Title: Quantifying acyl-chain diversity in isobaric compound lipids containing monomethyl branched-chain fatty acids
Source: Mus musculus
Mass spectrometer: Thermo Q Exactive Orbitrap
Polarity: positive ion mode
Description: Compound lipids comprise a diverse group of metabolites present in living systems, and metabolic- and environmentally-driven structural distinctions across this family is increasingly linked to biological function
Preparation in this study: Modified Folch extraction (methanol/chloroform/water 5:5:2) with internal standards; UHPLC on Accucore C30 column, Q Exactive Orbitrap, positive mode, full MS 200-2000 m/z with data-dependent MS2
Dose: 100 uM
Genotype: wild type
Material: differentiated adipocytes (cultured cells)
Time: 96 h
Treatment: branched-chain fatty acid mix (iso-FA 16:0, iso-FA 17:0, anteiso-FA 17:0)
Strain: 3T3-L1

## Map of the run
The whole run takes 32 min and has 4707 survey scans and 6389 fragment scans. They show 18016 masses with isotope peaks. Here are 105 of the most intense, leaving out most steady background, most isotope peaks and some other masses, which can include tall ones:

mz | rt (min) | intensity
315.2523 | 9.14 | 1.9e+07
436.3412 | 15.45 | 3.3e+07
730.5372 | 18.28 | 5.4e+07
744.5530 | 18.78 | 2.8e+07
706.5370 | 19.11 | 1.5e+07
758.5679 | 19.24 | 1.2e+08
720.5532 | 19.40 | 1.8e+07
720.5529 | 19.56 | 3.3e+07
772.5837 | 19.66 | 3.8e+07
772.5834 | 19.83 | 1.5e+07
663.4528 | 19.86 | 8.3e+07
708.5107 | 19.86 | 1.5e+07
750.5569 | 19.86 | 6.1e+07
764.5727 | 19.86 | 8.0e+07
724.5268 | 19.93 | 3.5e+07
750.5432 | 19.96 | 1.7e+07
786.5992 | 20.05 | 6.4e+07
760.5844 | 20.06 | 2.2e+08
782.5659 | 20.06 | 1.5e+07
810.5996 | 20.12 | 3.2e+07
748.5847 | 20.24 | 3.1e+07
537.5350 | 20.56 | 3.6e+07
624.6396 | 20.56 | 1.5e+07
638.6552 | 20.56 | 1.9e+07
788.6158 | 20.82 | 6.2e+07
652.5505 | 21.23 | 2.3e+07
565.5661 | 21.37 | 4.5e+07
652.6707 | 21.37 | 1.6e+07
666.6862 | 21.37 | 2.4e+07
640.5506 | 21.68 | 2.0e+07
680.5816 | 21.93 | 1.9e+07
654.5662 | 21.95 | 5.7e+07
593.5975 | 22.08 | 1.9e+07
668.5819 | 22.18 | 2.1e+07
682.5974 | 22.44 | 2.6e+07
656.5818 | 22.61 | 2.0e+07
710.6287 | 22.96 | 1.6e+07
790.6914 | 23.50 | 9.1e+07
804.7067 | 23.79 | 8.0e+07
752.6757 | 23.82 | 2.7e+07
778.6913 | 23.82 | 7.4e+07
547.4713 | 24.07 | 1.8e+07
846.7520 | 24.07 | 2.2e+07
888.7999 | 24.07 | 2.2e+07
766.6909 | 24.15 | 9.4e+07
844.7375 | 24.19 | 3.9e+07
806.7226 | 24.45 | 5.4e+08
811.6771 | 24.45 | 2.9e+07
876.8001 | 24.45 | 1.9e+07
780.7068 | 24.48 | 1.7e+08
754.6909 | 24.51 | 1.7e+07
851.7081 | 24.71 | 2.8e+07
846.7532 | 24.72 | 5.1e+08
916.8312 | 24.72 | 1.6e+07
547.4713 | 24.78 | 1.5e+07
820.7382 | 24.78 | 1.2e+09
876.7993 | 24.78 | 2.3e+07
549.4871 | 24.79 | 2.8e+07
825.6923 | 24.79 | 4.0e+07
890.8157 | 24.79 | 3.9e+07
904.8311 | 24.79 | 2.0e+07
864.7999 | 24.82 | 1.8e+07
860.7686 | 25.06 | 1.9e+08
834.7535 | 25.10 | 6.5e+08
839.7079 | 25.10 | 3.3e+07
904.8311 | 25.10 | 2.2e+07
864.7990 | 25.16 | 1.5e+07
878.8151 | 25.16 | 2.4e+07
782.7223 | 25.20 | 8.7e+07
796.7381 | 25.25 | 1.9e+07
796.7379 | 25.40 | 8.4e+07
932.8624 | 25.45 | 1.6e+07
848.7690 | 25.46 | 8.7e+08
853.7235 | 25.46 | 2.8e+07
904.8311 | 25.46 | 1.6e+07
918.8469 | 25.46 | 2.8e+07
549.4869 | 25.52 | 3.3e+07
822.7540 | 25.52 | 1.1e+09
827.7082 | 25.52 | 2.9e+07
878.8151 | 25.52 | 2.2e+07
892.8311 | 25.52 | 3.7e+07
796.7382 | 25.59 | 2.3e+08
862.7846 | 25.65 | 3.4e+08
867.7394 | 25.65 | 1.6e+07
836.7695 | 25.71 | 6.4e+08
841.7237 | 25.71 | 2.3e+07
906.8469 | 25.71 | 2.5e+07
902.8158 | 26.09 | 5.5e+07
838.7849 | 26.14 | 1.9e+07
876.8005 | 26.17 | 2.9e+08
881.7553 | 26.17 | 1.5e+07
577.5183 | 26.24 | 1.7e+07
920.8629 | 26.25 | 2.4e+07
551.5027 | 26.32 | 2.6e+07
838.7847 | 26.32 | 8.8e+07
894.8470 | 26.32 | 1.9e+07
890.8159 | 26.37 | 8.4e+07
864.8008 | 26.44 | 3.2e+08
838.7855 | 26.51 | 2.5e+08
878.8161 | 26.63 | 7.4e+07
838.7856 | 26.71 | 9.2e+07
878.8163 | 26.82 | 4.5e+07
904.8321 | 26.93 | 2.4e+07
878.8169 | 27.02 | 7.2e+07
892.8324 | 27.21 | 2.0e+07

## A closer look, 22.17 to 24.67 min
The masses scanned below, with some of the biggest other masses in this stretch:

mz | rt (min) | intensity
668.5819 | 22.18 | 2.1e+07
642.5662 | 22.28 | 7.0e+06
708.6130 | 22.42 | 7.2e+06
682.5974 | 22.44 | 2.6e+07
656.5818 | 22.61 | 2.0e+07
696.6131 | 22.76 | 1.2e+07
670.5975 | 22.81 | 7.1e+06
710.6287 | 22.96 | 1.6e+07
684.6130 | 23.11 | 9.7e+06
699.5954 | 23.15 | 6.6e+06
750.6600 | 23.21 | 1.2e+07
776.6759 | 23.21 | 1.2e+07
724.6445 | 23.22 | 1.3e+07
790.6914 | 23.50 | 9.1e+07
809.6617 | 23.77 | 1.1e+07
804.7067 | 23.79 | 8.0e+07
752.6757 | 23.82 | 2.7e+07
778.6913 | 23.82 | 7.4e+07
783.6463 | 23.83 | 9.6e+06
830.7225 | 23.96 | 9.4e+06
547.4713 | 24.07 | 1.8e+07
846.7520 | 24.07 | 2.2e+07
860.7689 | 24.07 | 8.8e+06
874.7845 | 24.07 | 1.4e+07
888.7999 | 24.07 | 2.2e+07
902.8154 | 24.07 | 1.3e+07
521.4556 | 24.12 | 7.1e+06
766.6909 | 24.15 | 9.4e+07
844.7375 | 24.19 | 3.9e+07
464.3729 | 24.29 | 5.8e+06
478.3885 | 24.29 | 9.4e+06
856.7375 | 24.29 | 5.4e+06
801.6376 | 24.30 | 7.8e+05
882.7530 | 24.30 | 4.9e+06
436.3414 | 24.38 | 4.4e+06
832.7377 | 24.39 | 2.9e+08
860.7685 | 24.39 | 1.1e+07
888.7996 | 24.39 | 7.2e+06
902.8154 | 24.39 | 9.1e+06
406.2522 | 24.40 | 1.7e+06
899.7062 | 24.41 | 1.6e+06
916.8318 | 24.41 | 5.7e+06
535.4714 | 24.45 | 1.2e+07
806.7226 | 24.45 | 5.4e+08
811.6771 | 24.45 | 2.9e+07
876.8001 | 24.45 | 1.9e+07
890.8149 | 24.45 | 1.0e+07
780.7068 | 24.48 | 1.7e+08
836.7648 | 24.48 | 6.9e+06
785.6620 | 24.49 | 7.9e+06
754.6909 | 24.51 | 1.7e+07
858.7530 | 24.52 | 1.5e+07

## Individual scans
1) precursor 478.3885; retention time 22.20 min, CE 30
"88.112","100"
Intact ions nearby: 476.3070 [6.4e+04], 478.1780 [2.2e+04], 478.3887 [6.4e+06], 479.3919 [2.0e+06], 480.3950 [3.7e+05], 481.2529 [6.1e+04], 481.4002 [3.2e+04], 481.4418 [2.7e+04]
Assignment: Tentative composition C29H52NO4+. Confidence 0.81.
Assigned peaks:
m/z 88.112 C5H14N+

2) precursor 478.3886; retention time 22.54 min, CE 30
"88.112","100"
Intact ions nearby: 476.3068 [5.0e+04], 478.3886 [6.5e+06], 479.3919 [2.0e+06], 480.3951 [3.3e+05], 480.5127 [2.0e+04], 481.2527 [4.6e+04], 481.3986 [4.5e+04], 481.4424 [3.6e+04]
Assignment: Tentative composition C29H52NO4+. Confidence 0.81.
Assigned peaks:
m/z 88.112 C5H14N+

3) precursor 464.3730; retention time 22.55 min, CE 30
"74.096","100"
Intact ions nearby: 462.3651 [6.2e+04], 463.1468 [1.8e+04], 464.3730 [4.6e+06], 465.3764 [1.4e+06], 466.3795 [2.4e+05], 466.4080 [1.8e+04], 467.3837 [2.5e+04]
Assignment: Tentative composition C28H50NO4+. Confidence 0.78.
Assigned peaks:
m/z 74.096 C4H12N+

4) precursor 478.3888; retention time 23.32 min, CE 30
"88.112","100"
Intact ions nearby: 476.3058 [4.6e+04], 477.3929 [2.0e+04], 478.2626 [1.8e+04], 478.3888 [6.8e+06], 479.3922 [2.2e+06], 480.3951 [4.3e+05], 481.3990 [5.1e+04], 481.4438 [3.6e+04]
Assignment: Tentative composition C29H52NO4+. Confidence 0.81.
Assigned peaks:
m/z 88.112 C5H14N+

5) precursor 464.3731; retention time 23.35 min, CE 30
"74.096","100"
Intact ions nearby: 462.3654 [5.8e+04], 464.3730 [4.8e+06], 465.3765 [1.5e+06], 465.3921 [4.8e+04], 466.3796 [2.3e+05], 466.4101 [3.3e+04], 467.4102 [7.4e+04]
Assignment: Tentative composition C28H50NO4+. Confidence 0.78.
Assigned peaks:
m/z 74.096 C4H12N+

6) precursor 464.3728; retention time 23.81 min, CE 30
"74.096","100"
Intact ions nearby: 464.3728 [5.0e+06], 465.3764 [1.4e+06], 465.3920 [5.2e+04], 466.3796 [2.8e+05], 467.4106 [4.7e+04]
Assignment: Tentative composition C28H50NO4+. Confidence 0.78.
Assigned peaks:
m/z 74.096 C4H12N+

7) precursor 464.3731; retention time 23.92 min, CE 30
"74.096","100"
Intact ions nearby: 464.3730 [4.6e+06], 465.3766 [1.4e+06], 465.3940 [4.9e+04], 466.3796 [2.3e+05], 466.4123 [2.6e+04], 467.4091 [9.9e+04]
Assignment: Tentative composition C28H50NO4+. Confidence 0.78.
Assigned peaks:
m/z 74.096 C4H12N+

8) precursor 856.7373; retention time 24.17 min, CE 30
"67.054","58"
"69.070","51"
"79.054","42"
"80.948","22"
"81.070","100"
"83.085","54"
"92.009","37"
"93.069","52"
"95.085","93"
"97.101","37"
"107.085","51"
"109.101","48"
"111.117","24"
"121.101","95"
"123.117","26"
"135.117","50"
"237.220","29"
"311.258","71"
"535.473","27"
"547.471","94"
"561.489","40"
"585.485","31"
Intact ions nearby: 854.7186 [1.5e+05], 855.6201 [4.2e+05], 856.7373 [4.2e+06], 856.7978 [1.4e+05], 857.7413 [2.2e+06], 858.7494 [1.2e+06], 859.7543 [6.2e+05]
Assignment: Tentative composition C54H98NO6+.
Assigned peaks:
m/z 67.054 C5H7+
m/z 69.070 C5H9+
m/z 79.054 C6H7+
m/z 81.070 C6H9+
m/z 83.085 C6H11+
m/z 93.069 C7H9+
m/z 95.085 C7H11+
m/z 97.101 C7H13+
m/z 107.085 C8H11+
m/z 109.101 C8H13+
m/z 111.117 C8H15+
m/z 121.101 C9H13+
m/z 123.117 C9H15+
m/z 135.117 C10H15+
m/z 237.220 C16H29O+
m/z 311.258 C19H35O3+
m/z 535.473 C34H63O4+
m/z 547.471 C35H63O4+
m/z 585.485 C38H65O4+

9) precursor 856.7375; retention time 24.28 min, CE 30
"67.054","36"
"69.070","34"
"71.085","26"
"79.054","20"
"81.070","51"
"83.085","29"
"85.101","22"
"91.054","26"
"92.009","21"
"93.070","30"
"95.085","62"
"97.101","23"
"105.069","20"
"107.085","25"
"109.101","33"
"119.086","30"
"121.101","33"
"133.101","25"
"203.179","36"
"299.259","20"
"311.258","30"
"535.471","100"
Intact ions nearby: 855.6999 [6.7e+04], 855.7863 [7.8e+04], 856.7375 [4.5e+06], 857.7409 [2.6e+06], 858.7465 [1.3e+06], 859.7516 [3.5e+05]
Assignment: Tentative composition C54H98NO6+.
Assigned peaks:
m/z 67.054 C5H7+
m/z 69.070 C5H9+
m/z 71.085 C5H11+
m/z 79.054 C6H7+
m/z 81.070 C6H9+
m/z 83.085 C6H11+
m/z 85.101 C6H13+
m/z 91.054 C7H7+
m/z 93.070 C7H9+
m/z 95.085 C7H11+
m/z 97.101 C7H13+
m/z 105.069 C8H9+
m/z 107.085 C8H11+
m/z 109.101 C8H13+
m/z 119.086 C9H11+
m/z 121.101 C9H13+
m/z 133.101 C10H13+
m/z 203.179 C15H23+
m/z 311.258 C19H35O3+
m/z 535.471 C34H63O4+

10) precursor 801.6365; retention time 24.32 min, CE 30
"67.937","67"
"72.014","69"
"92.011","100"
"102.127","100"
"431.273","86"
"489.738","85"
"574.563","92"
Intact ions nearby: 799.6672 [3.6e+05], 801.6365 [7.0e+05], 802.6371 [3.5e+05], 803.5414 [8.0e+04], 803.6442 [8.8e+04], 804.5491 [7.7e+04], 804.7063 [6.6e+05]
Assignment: Ion formula C48H90KO6+; adduct and structure open. Another ion of the same compound would help confirm this. Much of the strong signal is not assigned to this ion.

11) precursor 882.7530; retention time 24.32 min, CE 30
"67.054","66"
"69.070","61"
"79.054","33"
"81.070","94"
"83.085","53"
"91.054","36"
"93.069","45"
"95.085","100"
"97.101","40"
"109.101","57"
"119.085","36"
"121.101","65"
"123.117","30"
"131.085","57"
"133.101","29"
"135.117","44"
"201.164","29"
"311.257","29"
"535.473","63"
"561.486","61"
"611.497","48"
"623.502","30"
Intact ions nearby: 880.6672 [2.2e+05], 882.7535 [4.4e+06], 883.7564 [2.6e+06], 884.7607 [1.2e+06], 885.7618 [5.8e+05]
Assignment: Ion formula C56H100NO6+; adduct and structure open. Confidence 1.00.
Assigned peaks:
m/z 67.054 C5H7+
m/z 69.070 C5H9+
m/z 79.054 C6H7+
m/z 81.070 C6H9+
m/z 83.085 C6H11+
m/z 91.054 C7H7+
m/z 93.069 C7H9+
m/z 95.085 C7H11+
m/z 97.101 C7H13+
m/z 109.101 C8H13+
m/z 119.085 C9H11+
m/z 121.101 C9H13+
m/z 123.117 C9H15+
m/z 131.085 C10H11+
m/z 133.101 C10H13+
m/z 135.117 C10H15+
m/z 201.164 C15H21+
m/z 311.257 C19H35O3+
m/z 535.473 C37H61NO+•
m/z 561.486 C36H65O4+
m/z 623.502 C41H67O4+

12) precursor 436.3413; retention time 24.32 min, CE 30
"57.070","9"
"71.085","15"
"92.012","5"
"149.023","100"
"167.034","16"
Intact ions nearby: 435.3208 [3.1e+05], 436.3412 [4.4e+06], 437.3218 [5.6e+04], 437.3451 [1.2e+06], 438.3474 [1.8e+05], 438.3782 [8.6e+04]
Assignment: Ion C26H46NO4+, likely [M+NH4]+ of C26H42O4; structure open. Confidence 0.93.
Candidates for C26H42O4 [M+NH4]+, with the chance of each:
0.11 Dinonyl phthalate, CCCCCCCCCOC(=O)c1ccccc1C(=O)OCCCCCCCCC
0.05 Octyl decyl phthalate, CCCCCCCCCCOC(=O)c1ccccc1C(=O)OCCCCCCCC
0.04 1-O-heptyl 2-O-undecyl benzene-1,2-dicarboxylate, CCCCCCCCCCCOC(=O)c1ccccc1C(=O)OCCCCCCC
0.03 bis(2-ethylheptyl) benzene-1,2-dicarboxylate, CCCCCC(CC)COC(=O)c1ccccc1C(=O)OCC(CC)CCCCC
0.77 something else
Assigned peaks:
m/z 57.070 C4H9+
m/z 71.085 C5H11+
m/z 149.023 C8H5O3+
m/z 167.034 C8H7O4+

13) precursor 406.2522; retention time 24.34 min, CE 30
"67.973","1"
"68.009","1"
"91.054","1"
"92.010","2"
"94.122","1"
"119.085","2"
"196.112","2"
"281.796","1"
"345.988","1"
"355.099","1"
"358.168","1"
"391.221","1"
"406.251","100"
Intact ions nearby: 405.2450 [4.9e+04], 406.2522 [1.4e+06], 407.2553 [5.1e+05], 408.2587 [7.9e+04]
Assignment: Ion formula C30H32N+; adduct and structure open. A better scan would help confirm this.

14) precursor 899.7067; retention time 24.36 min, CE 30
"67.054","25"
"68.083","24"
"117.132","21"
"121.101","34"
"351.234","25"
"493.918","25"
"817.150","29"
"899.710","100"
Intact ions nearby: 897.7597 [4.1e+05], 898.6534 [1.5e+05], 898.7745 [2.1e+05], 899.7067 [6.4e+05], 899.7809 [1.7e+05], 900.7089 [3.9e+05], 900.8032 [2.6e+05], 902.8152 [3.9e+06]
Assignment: Ion formula C57H96NaO6+; adduct and structure open. A better scan would help confirm this.

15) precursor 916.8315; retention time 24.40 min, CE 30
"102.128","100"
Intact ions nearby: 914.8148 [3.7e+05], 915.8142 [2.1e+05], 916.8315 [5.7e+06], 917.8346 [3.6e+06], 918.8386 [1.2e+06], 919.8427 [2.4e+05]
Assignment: Ion formula C58H110NO6+; adduct and structure open. Confidence 0.91.

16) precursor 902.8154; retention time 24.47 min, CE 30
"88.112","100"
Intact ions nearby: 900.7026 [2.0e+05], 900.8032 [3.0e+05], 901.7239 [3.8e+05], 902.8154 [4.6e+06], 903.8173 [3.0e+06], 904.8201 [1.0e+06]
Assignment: Ion formula C57H108NO6+; adduct and structure open. Confidence 0.98.

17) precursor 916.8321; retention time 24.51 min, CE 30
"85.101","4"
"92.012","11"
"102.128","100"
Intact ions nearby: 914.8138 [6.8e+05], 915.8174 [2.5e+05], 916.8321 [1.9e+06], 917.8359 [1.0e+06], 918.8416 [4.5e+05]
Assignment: Ion formula C58H110NO6+; adduct and structure open. Confidence 0.91.
Assigned peaks:
m/z 85.101 C6H13+

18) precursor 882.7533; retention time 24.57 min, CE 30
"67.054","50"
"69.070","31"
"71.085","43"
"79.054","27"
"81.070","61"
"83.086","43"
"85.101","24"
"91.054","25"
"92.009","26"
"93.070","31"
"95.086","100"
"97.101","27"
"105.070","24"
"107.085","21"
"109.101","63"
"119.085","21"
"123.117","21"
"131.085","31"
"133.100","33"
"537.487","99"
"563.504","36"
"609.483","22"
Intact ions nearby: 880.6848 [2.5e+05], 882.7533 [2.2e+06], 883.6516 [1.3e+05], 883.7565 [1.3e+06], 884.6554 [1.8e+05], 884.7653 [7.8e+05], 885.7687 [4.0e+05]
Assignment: Tentative composition C56H100NO6+.
Assigned peaks:
m/z 67.054 C5H7+
m/z 69.070 C5H9+
m/z 71.085 C5H11+
m/z 79.054 C6H7+
m/z 81.070 C6H9+
m/z 83.086 C6H11+
m/z 85.101 C6H13+
m/z 91.054 C7H7+
m/z 93.070 C7H9+
m/z 95.086 C7H11+
m/z 97.101 C7H13+
m/z 105.070 C8H9+
m/z 107.085 C8H11+
m/z 109.101 C8H13+
m/z 119.085 C9H11+
m/z 123.117 C9H15+
m/z 131.085 C10H11+
m/z 133.100 C10H13+
m/z 537.487 C34H65O4+
m/z 563.504 C36H67O4+

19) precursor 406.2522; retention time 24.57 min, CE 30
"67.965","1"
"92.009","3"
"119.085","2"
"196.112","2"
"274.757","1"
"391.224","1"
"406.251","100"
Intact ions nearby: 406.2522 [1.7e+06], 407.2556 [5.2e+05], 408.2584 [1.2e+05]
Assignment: Tentative composition C30H32N+. A better scan would help confirm this.

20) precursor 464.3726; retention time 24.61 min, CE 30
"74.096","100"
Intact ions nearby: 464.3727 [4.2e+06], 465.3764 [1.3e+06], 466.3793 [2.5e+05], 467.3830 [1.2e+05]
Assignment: Tentative composition C28H50NO4+. Confidence 0.78.
Assigned peaks:
m/z 74.096 C4H12N+

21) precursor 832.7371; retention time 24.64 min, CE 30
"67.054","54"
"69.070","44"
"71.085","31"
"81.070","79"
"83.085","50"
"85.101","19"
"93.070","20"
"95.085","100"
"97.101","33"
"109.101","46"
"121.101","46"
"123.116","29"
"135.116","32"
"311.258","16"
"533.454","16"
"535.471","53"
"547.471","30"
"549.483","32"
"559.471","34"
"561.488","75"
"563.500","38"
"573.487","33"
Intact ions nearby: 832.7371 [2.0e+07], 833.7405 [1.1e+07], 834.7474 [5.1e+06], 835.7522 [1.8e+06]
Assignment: [M+NH4]+ of TG 49:3, C52H94O6 (rule-based lipid annotation).
Assigned peaks:
m/z 67.054 C5H7+
m/z 69.070 C5H9+
m/z 71.085 C5H11+
m/z 81.070 C6H9+
m/z 83.085 C6H11+
m/z 85.101 C6H13+
m/z 93.070 C7H9+
m/z 95.085 C7H11+
m/z 97.101 C7H13+
m/z 109.101 C8H13+
m/z 121.101 C9H13+
m/z 123.116 C9H15+
m/z 135.116 C10H15+
m/z 311.258 C19H35O3+
m/z 533.454 C34H61O4+
m/z 535.471 C34H63O4+
m/z 547.471 C35H63O4+
m/z 559.471 C36H63O4+
m/z 561.488 C36H65O4+
m/z 573.487 C37H65O4+

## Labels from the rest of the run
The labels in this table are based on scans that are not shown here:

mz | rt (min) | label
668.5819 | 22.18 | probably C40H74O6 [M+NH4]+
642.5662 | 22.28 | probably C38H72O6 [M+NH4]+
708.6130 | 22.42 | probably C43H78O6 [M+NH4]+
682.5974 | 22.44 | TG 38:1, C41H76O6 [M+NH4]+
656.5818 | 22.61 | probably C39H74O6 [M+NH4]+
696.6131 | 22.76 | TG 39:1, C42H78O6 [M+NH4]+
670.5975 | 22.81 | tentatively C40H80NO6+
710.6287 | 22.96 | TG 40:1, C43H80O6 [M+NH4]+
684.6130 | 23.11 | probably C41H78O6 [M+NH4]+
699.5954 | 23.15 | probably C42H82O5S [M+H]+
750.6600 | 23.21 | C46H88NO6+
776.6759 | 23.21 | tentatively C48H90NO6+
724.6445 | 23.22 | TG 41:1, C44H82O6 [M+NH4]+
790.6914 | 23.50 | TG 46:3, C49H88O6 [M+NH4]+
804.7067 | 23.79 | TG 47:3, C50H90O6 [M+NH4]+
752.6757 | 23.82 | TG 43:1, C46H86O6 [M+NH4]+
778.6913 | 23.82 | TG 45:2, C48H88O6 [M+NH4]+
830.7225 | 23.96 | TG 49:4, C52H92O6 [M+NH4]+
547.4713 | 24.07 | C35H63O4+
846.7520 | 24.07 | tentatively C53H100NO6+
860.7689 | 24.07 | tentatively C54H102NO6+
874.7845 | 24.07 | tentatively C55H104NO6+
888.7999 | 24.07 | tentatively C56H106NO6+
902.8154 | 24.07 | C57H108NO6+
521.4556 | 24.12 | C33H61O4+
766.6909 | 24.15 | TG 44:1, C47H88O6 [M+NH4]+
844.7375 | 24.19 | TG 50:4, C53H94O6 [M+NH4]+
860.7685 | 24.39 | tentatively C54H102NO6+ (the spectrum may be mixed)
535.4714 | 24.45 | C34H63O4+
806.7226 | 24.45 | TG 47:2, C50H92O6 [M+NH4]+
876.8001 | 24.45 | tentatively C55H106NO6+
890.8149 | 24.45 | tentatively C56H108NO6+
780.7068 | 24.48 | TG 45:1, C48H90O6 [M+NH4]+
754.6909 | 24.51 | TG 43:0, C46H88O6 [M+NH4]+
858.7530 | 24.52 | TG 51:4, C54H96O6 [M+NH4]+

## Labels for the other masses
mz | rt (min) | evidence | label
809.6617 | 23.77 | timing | probably [M+Na]+ of the molecule that gives 804.7067 (TG 47:3)
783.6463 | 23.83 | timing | probably [M+Na]+ of the molecule that gives 778.6913 (TG 45:2)
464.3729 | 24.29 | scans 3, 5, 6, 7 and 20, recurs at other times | tentatively C28H50NO4+ (perhaps background, or a peak's tail)
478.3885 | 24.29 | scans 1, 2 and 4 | tentatively C29H52NO4+
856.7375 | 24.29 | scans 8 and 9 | tentatively C54H98NO6+
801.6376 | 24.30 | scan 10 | probably C48H90KO6+ (the spectrum may be mixed)
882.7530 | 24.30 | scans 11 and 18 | C56H100NO6+
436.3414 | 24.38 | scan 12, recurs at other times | probably C26H42O4 [M+NH4]+ (perhaps background, or a peak's tail)
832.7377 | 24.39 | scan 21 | TG 49:3, C52H94O6 [M+NH4]+
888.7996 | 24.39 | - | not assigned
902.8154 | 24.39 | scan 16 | C57H108NO6+
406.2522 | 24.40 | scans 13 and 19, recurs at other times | probably C30H32N+ (perhaps background, or a peak's tail)
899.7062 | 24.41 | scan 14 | probably C57H96NaO6+
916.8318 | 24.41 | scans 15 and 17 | C58H110NO6+
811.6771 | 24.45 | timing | probably [M+Na]+ of the molecule that gives 806.7226 (TG 47:2)
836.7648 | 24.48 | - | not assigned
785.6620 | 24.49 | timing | probably [M+Na]+ of the molecule that gives 780.7068 (TG 45:1)

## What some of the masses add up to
- At 23.79 min, 2 masses probably come from one molecule, TG 47:3 (C50H90O6): 804.7067 [M+NH4]+ and 809.6617 [M+Na]+.
- At 23.82 min, 2 masses probably come from one molecule, TG 45:2 (C48H88O6): 778.6913 [M+NH4]+ and 783.6463 [M+Na]+.
- At 24.45 min, 2 masses probably come from one molecule, TG 47:2 (C50H92O6): 806.7226 [M+NH4]+ and 811.6771 [M+Na]+.
- At 24.48 min, 2 masses probably come from one molecule, TG 45:1 (C48H90O6): 780.7068 [M+NH4]+ and 785.6620 [M+Na]+.